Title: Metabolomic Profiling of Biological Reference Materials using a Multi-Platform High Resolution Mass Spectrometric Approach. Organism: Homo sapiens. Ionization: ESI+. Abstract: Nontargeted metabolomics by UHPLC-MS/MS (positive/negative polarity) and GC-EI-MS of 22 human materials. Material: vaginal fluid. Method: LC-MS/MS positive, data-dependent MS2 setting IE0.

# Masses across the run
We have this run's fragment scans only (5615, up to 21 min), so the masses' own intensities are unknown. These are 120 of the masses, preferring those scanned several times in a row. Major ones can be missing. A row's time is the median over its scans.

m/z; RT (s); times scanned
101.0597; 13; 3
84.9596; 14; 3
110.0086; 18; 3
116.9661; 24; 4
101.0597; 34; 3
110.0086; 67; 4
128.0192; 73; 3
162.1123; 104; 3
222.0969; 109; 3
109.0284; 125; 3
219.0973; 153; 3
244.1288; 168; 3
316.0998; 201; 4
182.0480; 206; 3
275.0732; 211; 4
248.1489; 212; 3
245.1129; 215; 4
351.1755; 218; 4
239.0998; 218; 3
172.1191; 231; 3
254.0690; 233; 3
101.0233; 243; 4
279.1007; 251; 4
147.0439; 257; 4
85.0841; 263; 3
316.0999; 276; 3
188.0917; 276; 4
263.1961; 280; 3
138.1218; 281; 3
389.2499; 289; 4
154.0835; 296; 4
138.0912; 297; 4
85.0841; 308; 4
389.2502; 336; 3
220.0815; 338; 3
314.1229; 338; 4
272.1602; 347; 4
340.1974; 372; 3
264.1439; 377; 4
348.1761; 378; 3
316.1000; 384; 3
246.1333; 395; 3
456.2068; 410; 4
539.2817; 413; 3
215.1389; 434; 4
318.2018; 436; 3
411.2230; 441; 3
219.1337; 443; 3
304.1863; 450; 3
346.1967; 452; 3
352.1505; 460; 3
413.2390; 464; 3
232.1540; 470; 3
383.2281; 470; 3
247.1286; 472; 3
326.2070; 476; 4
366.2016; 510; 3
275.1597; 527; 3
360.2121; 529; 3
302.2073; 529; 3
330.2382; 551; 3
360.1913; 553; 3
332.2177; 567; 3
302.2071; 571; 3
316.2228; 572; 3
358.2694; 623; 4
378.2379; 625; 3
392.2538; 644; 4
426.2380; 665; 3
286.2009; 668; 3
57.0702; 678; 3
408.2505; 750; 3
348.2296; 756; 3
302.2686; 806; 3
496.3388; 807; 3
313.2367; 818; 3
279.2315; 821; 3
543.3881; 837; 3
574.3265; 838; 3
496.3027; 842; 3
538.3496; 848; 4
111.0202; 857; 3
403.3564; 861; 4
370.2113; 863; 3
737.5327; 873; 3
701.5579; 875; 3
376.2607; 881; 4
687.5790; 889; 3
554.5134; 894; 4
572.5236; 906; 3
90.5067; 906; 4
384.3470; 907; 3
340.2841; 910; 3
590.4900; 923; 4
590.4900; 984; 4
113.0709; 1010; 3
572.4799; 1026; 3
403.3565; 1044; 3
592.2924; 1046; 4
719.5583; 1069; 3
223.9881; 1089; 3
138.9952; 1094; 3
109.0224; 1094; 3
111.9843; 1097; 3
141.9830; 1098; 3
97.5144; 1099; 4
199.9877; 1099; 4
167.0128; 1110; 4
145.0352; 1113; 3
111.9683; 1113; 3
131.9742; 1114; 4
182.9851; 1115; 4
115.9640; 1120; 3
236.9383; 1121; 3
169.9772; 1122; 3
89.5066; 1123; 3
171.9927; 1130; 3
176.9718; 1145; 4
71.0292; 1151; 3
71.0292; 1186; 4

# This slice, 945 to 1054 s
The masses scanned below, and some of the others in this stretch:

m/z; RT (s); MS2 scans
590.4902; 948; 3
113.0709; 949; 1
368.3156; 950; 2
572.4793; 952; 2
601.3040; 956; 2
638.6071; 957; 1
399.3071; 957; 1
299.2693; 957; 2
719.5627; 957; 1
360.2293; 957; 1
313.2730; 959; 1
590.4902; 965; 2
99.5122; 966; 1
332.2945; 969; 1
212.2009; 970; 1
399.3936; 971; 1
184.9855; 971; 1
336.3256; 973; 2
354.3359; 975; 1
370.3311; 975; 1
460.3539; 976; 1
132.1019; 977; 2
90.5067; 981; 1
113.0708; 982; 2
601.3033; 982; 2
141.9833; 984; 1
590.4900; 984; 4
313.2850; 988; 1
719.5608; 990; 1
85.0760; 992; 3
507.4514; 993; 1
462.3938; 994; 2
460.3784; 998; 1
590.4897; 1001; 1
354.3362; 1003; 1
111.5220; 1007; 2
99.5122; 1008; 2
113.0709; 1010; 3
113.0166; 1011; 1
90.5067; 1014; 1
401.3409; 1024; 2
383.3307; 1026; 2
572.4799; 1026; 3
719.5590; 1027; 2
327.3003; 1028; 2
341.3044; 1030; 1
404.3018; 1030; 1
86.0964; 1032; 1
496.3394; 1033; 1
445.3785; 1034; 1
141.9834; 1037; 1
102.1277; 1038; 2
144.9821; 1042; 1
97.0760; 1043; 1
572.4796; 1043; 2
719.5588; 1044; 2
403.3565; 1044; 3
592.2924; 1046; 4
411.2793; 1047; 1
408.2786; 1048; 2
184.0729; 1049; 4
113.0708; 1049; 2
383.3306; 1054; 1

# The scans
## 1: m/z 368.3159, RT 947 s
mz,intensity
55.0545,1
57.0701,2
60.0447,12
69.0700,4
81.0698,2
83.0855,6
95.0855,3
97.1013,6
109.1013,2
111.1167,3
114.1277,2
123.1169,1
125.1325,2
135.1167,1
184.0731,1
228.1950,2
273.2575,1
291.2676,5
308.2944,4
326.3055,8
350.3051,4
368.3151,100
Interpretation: The ion is C22H42NO3+. Confidence 0.98.
Fragment ions:
- 368.3151 C22H42NO3+ precursor
- 350.3051 C22H40NO2+ (H2O lost)
- 326.3055 C20H40NO2+ (C2H2O lost)
- 308.2944 C20H38NO+ (C2H4O2 lost)
- 291.2676 C20H35O+ (C2H7NO2 lost)
- 273.2575 C20H33+
- 228.1950 C13H26NO2+
- 135.1167 C10H15+
- 125.1325 C9H17+
- 123.1169 C9H15+
- 114.1277 C7H16N+
- 111.1167 C8H15+
- 109.1013 C8H13+
- 97.1013 C7H13+
- 95.0855 C7H11+
- 83.0855 C6H11+
- 81.0698 C6H9+
- 69.0700 C5H9+
- 60.0447 C2H6NO+
- 57.0701 C4H9+
- 55.0545 C4H7+

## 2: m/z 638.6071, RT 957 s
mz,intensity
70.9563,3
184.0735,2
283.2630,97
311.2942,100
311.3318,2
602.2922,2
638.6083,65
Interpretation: The ion is C40H80NO4+. Confidence 0.95.
Fragment ions:
- 638.6083 C40H80NO4+ precursor
- 311.2942 C20H39O2+
- 283.2630 C18H35O2+

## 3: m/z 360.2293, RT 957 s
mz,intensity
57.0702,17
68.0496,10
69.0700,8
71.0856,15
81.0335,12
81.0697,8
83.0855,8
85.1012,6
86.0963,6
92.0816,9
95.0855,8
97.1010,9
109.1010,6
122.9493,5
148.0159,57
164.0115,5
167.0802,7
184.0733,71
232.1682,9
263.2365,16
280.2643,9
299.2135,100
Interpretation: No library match. Ranked ion formulas (unconfirmed): C18H35NO4P+ 0.14. Fragments with one fitting formula: 109.1010 C8H13+, 97.1010 C7H13+, 95.0855 C7H11+, 86.0963 C5H12N+, 85.1012 C6H13+, 83.0855 C6H11+, 81.0697 C6H9+, 81.0335 C5H5O+, 71.0856 C5H11+, 69.0700 C5H9+, 68.0496 C4H6N+, 57.0702 C4H9+.

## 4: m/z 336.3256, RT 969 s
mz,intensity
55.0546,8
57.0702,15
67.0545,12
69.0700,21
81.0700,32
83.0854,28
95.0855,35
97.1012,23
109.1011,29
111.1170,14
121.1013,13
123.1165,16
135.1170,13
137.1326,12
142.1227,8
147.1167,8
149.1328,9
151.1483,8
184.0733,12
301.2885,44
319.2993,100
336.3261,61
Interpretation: The ion is C22H42NO+. Confidence 0.98.
Fragment ions:
- 336.3261 C22H42NO+ precursor
- 319.2993 C22H39O+ (NH3 lost)
- 301.2885 C22H37+ (H2O + NH3 lost)
- 151.1483 C11H19+
- 149.1328 C11H17+
- 147.1167 C11H15+
- 142.1227 C8H16NO+
- 137.1326 C10H17+
- 135.1170 C10H15+
- 123.1165 C9H15+
- 121.1013 C9H13+
- 111.1170 C8H15+
- 109.1011 C8H13+
- 97.1012 C7H13+
- 95.0855 C7H11+
- 83.0854 C6H11+
- 81.0700 C6H9+
- 69.0700 C5H9+
- 67.0545 C5H7+
- 57.0702 C4H9+
- 55.0546 C4H7+

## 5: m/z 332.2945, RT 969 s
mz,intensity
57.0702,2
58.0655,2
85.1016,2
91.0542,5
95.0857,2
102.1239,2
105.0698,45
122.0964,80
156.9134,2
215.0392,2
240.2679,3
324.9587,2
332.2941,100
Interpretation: Ion C22H38NO+, likely [M+H]+ of C22H37NO; structure open. Confidence 0.98. Likely class: Fatty Acyls.
Fragment ions:
- 332.2941 C22H38NO+ precursor
- 240.2679 C16H34N+ (C6H4O lost)
- 122.0964 C8H12N+
- 105.0698 C8H9+
- 91.0542 C7H7+

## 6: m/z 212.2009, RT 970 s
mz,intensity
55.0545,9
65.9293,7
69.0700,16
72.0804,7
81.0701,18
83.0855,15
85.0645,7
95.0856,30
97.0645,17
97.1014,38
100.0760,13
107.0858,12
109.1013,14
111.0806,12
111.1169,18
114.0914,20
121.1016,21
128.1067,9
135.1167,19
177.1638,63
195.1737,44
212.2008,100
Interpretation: The ion is C13H26NO+. Confidence 0.99.
Fragment ions:
- 212.2008 C13H26NO+ precursor
- 195.1737 C13H23O+ (NH3 lost)
- 177.1638 C13H21+ (H2O + NH3 lost)
- 135.1167 C10H15+
- 128.1067 C7H14NO+ (C6H12 lost)
- 114.0914 C6H12NO+ (C7H14 lost)
- 111.1169 C8H15+
- 111.0806 C7H11O+
- 109.1013 C8H13+
- 107.0858 C8H11+
- 100.0760 C5H10NO+
- 97.1014 C7H13+
- 97.0645 C6H9O+
- 95.0856 C7H11+
- 85.0645 C5H9O+
- 83.0855 C6H11+
- 81.0701 C6H9+
- 72.0804 C4H10N+
- 69.0700 C5H9+
- 55.0545 C4H7+

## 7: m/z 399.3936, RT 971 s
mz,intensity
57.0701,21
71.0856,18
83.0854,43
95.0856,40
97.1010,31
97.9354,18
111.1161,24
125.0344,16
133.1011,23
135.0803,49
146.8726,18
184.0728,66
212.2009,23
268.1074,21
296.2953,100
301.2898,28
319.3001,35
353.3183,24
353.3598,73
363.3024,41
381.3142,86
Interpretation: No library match. Formula: undetermined. Fragments with one fitting formula: 135.0803 C9H11O+, 133.1011 C10H13+, 125.0344 C5H5N2O2+, 97.1010 C7H13+, 95.0856 C7H11+, 83.0854 C6H11+, 71.0856 C5H11+, 57.0701 C4H9+.

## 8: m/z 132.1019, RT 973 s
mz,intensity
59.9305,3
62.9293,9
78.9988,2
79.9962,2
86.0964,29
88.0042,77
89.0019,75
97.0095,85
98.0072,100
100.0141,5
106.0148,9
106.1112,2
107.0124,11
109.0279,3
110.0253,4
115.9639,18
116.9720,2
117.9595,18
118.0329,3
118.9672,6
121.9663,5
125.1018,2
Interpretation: Ion C6H14NO2+, likely [M+H]+ of C6H13NO2; structure open. Some main peaks are unassigned, so the spectrum may be mixed.

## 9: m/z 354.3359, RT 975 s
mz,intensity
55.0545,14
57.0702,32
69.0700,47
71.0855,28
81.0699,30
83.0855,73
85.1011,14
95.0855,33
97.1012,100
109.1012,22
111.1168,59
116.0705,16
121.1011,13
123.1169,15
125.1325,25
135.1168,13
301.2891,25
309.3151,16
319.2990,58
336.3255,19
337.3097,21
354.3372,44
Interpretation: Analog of FA 22:1 amide; mass difference +15.9949, +O. So [M+H]+ of C22H43NO2. The scaffold is a hypothesis.
Fragment ions:
- 354.3372 C22H44NO2+ precursor
- 337.3097 C22H41O2+ (NH3 lost)
- 319.2990 C22H39O+ (H2O + NH3 lost)
- 135.1168 C10H15+
- 125.1325 C9H17+
- 123.1169 C9H15+
- 121.1011 C9H13+
- 116.0705 C5H10NO2+
- 111.1168 C8H15+
- 109.1012 C8H13+
- 97.1012 C7H13+
- 95.0855 C7H11+
- 85.1011 C6H13+
- 83.0855 C6H11+
- 81.0699 C6H9+
- 71.0855 C5H11+
- 69.0700 C5H9+
- 57.0702 C4H9+
- 55.0545 C4H7+

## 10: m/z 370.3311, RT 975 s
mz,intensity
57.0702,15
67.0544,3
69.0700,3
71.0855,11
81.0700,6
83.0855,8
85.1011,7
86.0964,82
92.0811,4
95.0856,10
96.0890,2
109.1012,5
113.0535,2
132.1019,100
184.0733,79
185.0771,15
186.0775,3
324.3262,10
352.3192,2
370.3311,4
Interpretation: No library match. Formula: undetermined. Fragments with one fitting formula: 132.1019 C6H14NO2+, 95.0856 C7H11+, 86.0964 C5H12N+, 85.1011 C6H13+, 83.0855 C6H11+, 81.0700 C6H9+, 71.0855 C5H11+, 57.0702 C4H9+.

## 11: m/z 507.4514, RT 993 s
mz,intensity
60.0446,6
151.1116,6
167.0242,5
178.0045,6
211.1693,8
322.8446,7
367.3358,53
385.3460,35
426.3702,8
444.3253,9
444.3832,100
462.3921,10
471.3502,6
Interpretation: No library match. Ranked ion formulas (unconfirmed): C31H59N2O3+ 0.28. Fragments with one fitting formula: 151.1116 C10H15O+, 60.0446 C2H6NO+.

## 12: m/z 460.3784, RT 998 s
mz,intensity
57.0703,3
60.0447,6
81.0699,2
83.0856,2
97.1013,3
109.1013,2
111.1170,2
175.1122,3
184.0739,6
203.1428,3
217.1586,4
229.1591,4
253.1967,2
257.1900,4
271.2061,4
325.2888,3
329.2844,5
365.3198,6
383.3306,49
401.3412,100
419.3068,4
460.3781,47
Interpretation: The ion is C29H50NO3+. Confidence 1.00.
Fragment ions:
- 460.3781 C29H50NO3+ precursor
- 401.3412 C27H45O2+ (C2H5NO lost)
- 383.3306 C27H43O+ (C2H7NO2 lost)
- 365.3198 C27H41+
- 329.2844 C23H37O+
- 271.2061 C19H27O+
- 257.1900 C18H25O+
- 60.0447 C2H6NO+

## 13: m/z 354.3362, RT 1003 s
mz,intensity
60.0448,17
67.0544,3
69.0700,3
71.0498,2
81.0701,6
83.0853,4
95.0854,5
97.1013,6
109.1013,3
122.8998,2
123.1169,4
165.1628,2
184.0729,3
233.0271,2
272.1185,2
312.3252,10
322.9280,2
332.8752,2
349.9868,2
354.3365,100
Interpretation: The ion is C22H44NO2+. Confidence 0.99.
Fragment ions:
- 354.3365 C22H44NO2+ precursor
- 312.3252 C20H42NO+ (C2H2O lost)
- 165.1628 C12H21+
- 123.1169 C9H15+
- 109.1013 C8H13+
- 97.1013 C7H13+
- 95.0854 C7H11+
- 83.0853 C6H11+
- 81.0701 C6H9+
- 71.0498 C4H7O+
- 69.0700 C5H9+
- 67.0544 C5H7+
- 60.0448 C2H6NO+

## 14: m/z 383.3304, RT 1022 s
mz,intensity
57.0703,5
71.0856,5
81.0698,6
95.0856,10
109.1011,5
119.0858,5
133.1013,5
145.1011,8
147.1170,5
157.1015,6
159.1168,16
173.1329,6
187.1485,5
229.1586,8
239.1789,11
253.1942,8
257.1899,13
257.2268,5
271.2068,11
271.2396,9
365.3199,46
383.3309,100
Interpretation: The ion is C27H43O+. Confidence 1.00. Likely class: Steroids and steroid derivatives.
Fragment ions:
- 383.3309 C27H43O+ precursor
- 365.3199 C27H41+ (H2O lost)
- 257.2268 C19H29+
- 257.1899 C18H25O+
- 253.1942 C19H25+
- 239.1789 C18H23+
- 229.1586 C16H21O+
- 187.1485 C14H19+
- 173.1329 C13H17+
- 159.1168 C12H15+
- 157.1015 C12H13+
- 147.1170 C11H15+
- 145.1011 C11H13+
- 133.1013 C10H13+
- 119.0858 C9H11+
- 109.1011 C8H13+
- 95.0856 C7H11+
- 81.0698 C6H9+
- 71.0856 C5H11+
- 57.0703 C4H9+

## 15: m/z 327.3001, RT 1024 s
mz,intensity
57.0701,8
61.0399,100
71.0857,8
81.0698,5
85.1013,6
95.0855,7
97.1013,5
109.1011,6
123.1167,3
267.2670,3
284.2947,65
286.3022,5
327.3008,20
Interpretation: Ion C19H39N2O2+, likely [M+H]+ of C19H38N2O2; structure open. Confidence 0.96.
Ranked candidates for C19H38N2O2 [M+H]+:
- N-carbamoyloctadecanamide, CCCCCCCCCCCCCCCCCC(=O)NC(N)=O: 21%
- other: 79%
Fragment ions:
- 327.3008 C19H39N2O2+ precursor
- 284.2947 C18H38NO+ (HNCO lost)
- 109.1011 C8H13+
- 97.1013 C7H13+
- 95.0855 C7H11+
- 85.1013 C6H13+
- 81.0698 C6H9+
- 71.0857 C5H11+
- 57.0701 C4H9+

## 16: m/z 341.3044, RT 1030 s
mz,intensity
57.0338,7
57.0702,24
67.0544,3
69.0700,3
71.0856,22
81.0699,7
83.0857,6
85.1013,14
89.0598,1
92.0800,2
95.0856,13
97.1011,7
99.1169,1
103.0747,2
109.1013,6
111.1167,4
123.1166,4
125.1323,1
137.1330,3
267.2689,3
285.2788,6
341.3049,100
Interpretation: Likely the lipid MG 18:0 (C21H42O4, [M+H-H2O]+). Confidence 0.81.
Fragment ions:
- 341.3049 C21H41O3+ precursor
- 285.2788 C18H37O2+ (C3H4O lost)
- 267.2689 C18H35O+ (C3H6O2 lost)
- 137.1330 C10H17+
- 125.1323 C9H17+
- 123.1166 C9H15+
- 111.1167 C8H15+
- 109.1013 C8H13+
- 103.0747 C5H11O2+
- 99.1169 C7H15+
- 97.1011 C7H13+
- 95.0856 C7H11+
- 85.1013 C6H13+
- 83.0857 C6H11+
- 81.0699 C6H9+
- 71.0856 C5H11+
- 69.0700 C5H9+
- 67.0544 C5H7+
- 57.0702 C4H9+
- 57.0338 C3H5O+

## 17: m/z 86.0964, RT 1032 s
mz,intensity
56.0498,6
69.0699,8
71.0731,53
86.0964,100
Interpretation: Ion formula probably C5H12N+. Possibly formed in the source. Confidence 0.87.
Fragment ions:
- 86.0964 C5H12N+ precursor
- 69.0699 C5H9+ (NH3 lost)
- 56.0498 C3H6N+ (C2H6 lost)

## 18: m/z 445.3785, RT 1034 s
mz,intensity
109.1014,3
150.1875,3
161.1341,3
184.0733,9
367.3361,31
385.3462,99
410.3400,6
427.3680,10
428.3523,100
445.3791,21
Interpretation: The ion is C28H49N2O2+. Confidence 0.95. Likely class: Steroids and steroid derivatives.
Fragment ions:
- 445.3791 C28H49N2O2+ precursor
- 428.3523 C28H46NO2+ (NH3 lost)
- 427.3680 C28H47N2O+ (H2O lost)
- 385.3462 C27H45O+ (CH4N2O lost)
- 367.3361 C27H43+ (CH6N2O2 lost)

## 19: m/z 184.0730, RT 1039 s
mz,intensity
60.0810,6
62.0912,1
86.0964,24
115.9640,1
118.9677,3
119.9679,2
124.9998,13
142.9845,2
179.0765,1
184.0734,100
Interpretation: The ion is C5H15NO4P+. Confidence 1.00. Likely class: Organonitrogen compounds.
Fragment ions:
- 184.0734 C5H15NO4P+ precursor
- 124.9998 C2H6O4P+ (C3H9N lost)
- 86.0964 C5H12N+ (H3PO4 lost)
- 60.0810 C3H10N+

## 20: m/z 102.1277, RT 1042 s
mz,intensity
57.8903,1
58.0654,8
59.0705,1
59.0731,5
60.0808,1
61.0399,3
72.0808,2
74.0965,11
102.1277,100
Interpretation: The ion is C6H16N+. Confidence 1.00. Likely class: Organonitrogen compounds.
Fragment ions:
- 102.1277 C6H16N+ precursor
- 74.0965 C4H12N+ (C2H4 lost)
- 72.0808 C4H10N+ (C2H6 lost)
- 60.0808 C3H10N+ (C3H6 lost)
- 58.0654 C3H8N+ (C3H8 lost)

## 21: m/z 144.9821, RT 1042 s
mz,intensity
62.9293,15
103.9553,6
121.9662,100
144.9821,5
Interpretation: Likely inorganic or metal-containing ion. Confidence 0.80.

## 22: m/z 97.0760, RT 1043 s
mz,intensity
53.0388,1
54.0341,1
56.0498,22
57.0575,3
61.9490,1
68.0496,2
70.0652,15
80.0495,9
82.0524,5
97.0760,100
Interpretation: The ion is C5H9N2+. Confidence 1.00.
Fragment ions:
- 97.0760 C5H9N2+ precursor
- 80.0495 C5H6N+ (NH3 lost)
- 70.0652 C4H8N+ (HCN lost)
- 68.0496 C4H6N+ (CH3N lost)
- 56.0498 C3H6N+ (C2H3N lost)
- 54.0341 C3H4N+ (C2H5N lost)
- 53.0388 C4H5+ (CH4N2 lost)

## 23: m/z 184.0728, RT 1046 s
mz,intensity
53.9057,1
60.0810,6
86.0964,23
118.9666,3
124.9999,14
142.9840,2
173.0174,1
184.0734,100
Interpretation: [M]+ of C5H15NO4P: Phosphocholine, C[N+](C)(C)CCOP(=O)([O-])O. Confidence 0.94.
Ranked candidates for C5H14NO4P [M]+:
- Phosphocholine, C[N+](C)(C)CCOP(=O)([O-])O: 94%
- other: 6%
Fragment ions:
- 184.0734 C5H15NO4P+ precursor
- 124.9999 C2H6O4P+ (C3H9N lost)
- 86.0964 C5H12N+ (H3PO4 lost)
- 60.0810 C3H10N+ protonated trimethylamine

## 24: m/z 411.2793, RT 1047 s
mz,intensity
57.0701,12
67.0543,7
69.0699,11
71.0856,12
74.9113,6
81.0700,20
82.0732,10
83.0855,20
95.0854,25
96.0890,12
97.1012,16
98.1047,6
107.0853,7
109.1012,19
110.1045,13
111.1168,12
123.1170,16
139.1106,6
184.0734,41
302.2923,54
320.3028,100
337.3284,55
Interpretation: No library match. Formula: undetermined. Fragments with one fitting formula: 123.1170 C9H15+, 111.1168 C8H15+, 109.1012 C8H13+, 107.0853 C8H11+, 97.1012 C7H13+, 95.0854 C7H11+, 83.0855 C6H11+, 81.0700 C6H9+, 71.0856 C5H11+, 69.0699 C5H9+, 67.0543 C5H7+, 57.0701 C4H9+.

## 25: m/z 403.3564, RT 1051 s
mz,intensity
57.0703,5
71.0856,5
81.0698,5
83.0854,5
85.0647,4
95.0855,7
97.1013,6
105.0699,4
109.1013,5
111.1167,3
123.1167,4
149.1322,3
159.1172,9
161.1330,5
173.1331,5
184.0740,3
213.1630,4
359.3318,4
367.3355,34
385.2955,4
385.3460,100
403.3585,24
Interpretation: Ion C27H47O2+, likely [M+H]+ of C27H46O2; structure open. Confidence 0.81. Likely class: Steroids and steroid derivatives.
Ranked candidates for C27H46O2 [M+H]+:
- CC(C)CCCC(C)C1CCC2C3CC4OC45CC(O)CCC5(C)C3CCC12C: 12%
- 4beta-hydroxy-cholesterol (LMST01010014), CC(C)CCCC(C)C1CCC2C3CC=C4C(O)C(O)CCC4(C)C3CCC12C: 12%
- 5Alpha-Cholestan-3Beta-Ol-6-One, CC(C)CCCC(C)C1CCC2C3CC(=O)C4CC(O)CCC4(C)C3CCC12C: 7%
- CC(C)CCCC(C)C1CC(O)C2C3=C(CCC12C)C1(C)CCC(O)CC1CC3: 5%
- CC(C)CCCC(C)C1CCC2C3CC(=O)C4CCC(O)CC4(C)C3CCC12C: 3%
- other: 61%
Fragment ions:
- 403.3585 C27H47O2+ precursor
- 385.3460 C27H45O+ (H2O lost)
- 367.3355 C27H43+ (2 H2O lost)
- 173.1331 C13H17+
- 161.1330 C12H17+
- 159.1172 C12H15+
- 123.1167 C9H15+
- 109.1013 C8H13+
- 97.1013 C7H13+
- 95.0855 C7H11+
- 85.0647 C5H9O+
- 83.0854 C6H11+
- 81.0698 C6H9+
- 71.0856 C5H11+
- 57.0703 C4H9+

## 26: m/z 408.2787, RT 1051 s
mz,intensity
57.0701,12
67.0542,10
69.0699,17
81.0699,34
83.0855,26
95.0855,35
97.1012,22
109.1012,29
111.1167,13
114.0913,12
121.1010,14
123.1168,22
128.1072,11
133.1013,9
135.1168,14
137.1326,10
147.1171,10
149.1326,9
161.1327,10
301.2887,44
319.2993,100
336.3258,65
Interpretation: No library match. Formula: undetermined. Fragments with one fitting formula: 161.1327 C12H17+, 149.1326 C11H17+, 147.1171 C11H15+, 137.1326 C10H17+, 135.1168 C10H15+, 133.1013 C10H13+, 128.1072 C7H14NO+, 123.1168 C9H15+, 121.1010 C9H13+, 114.0913 C6H12NO+, 111.1167 C8H15+, 109.1012 C8H13+, 97.1012 C7H13+, 95.0855 C7H11+, 83.0855 C6H11+, 81.0699 C6H9+, 69.0699 C5H9+, 67.0542 C5H7+, 57.0701 C4H9+.

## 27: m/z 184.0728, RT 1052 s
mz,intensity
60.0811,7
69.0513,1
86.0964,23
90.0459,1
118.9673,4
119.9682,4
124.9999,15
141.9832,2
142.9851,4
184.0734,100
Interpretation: The ion is C5H15NO4P+. Confidence 1.00. Likely class: Organonitrogen compounds.
Fragment ions:
- 184.0734 C5H15NO4P+ precursor
- 124.9999 C2H6O4P+ (C3H9N lost)
- 86.0964 C5H12N+ (H3PO4 lost)
- 60.0811 C3H10N+

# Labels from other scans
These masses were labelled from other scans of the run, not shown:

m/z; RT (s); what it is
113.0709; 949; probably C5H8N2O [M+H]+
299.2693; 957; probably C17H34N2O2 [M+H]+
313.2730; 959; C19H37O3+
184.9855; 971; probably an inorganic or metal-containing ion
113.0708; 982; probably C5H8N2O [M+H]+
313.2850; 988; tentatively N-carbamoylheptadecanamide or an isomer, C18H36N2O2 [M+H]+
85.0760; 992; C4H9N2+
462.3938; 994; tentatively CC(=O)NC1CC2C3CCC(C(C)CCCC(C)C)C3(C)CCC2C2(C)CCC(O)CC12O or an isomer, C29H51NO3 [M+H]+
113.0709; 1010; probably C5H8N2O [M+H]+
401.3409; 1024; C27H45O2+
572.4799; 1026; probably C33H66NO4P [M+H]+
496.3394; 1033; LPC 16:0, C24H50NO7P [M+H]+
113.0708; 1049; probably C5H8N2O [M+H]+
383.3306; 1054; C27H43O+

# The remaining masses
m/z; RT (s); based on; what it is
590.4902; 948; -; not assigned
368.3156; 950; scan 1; C22H42NO3+
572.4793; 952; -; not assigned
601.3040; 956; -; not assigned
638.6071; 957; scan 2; C40H80NO4+
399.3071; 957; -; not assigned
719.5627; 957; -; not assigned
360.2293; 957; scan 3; not assigned
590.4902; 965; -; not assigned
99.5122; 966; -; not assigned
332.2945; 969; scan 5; probably C22H37NO [M+H]+
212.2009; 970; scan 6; C13H26NO+
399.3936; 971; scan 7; not assigned
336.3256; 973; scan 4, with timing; probably [M+H-H2O]+ of the molecule that gives 354.3359 (C22H43NO2)
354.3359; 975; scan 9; probably C22H43NO2 [M+H]+
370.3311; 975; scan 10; not assigned
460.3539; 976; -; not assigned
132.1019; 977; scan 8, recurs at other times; probably C6H13NO2 [M+H]+ (the spectrum may be mixed) (perhaps background, or a peak's tail)
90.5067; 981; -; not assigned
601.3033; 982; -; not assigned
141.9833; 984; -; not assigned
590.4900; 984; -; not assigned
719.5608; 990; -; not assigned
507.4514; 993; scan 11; not assigned
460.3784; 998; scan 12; C29H50NO3+
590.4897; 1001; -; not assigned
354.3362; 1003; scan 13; C22H44NO2+
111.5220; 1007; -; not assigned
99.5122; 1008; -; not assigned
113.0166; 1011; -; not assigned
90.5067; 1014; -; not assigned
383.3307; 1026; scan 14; C27H43O+
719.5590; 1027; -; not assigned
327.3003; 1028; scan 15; probably C19H38N2O2 [M+H]+
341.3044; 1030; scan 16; likely MG 18:0, C21H42O4 [M+H-H2O]+
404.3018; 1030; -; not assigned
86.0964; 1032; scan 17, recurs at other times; tentatively C5H12N+ (perhaps background, or a peak's tail)
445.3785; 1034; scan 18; C28H49N2O2+
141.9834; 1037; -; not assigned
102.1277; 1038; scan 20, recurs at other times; C6H16N+ (perhaps background, or a peak's tail)
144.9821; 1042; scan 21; probably an inorganic or metal-containing ion
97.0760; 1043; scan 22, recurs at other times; C5H9N2+ (perhaps background, or a peak's tail)
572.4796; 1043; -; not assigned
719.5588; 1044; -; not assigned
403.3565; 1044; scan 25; probably C27H46O2 [M+H]+
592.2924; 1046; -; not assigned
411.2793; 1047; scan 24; not assigned
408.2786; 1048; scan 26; not assigned
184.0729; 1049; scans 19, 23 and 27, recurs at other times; Phosphocholine, C5H15NO4P [M]+ (perhaps background, or a peak's tail)

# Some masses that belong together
- At 975 s, 2 masses probably come from one molecule, C22H43NO2: 354.3359 [M+H]+ and 336.3256 [M+H-H2O]+.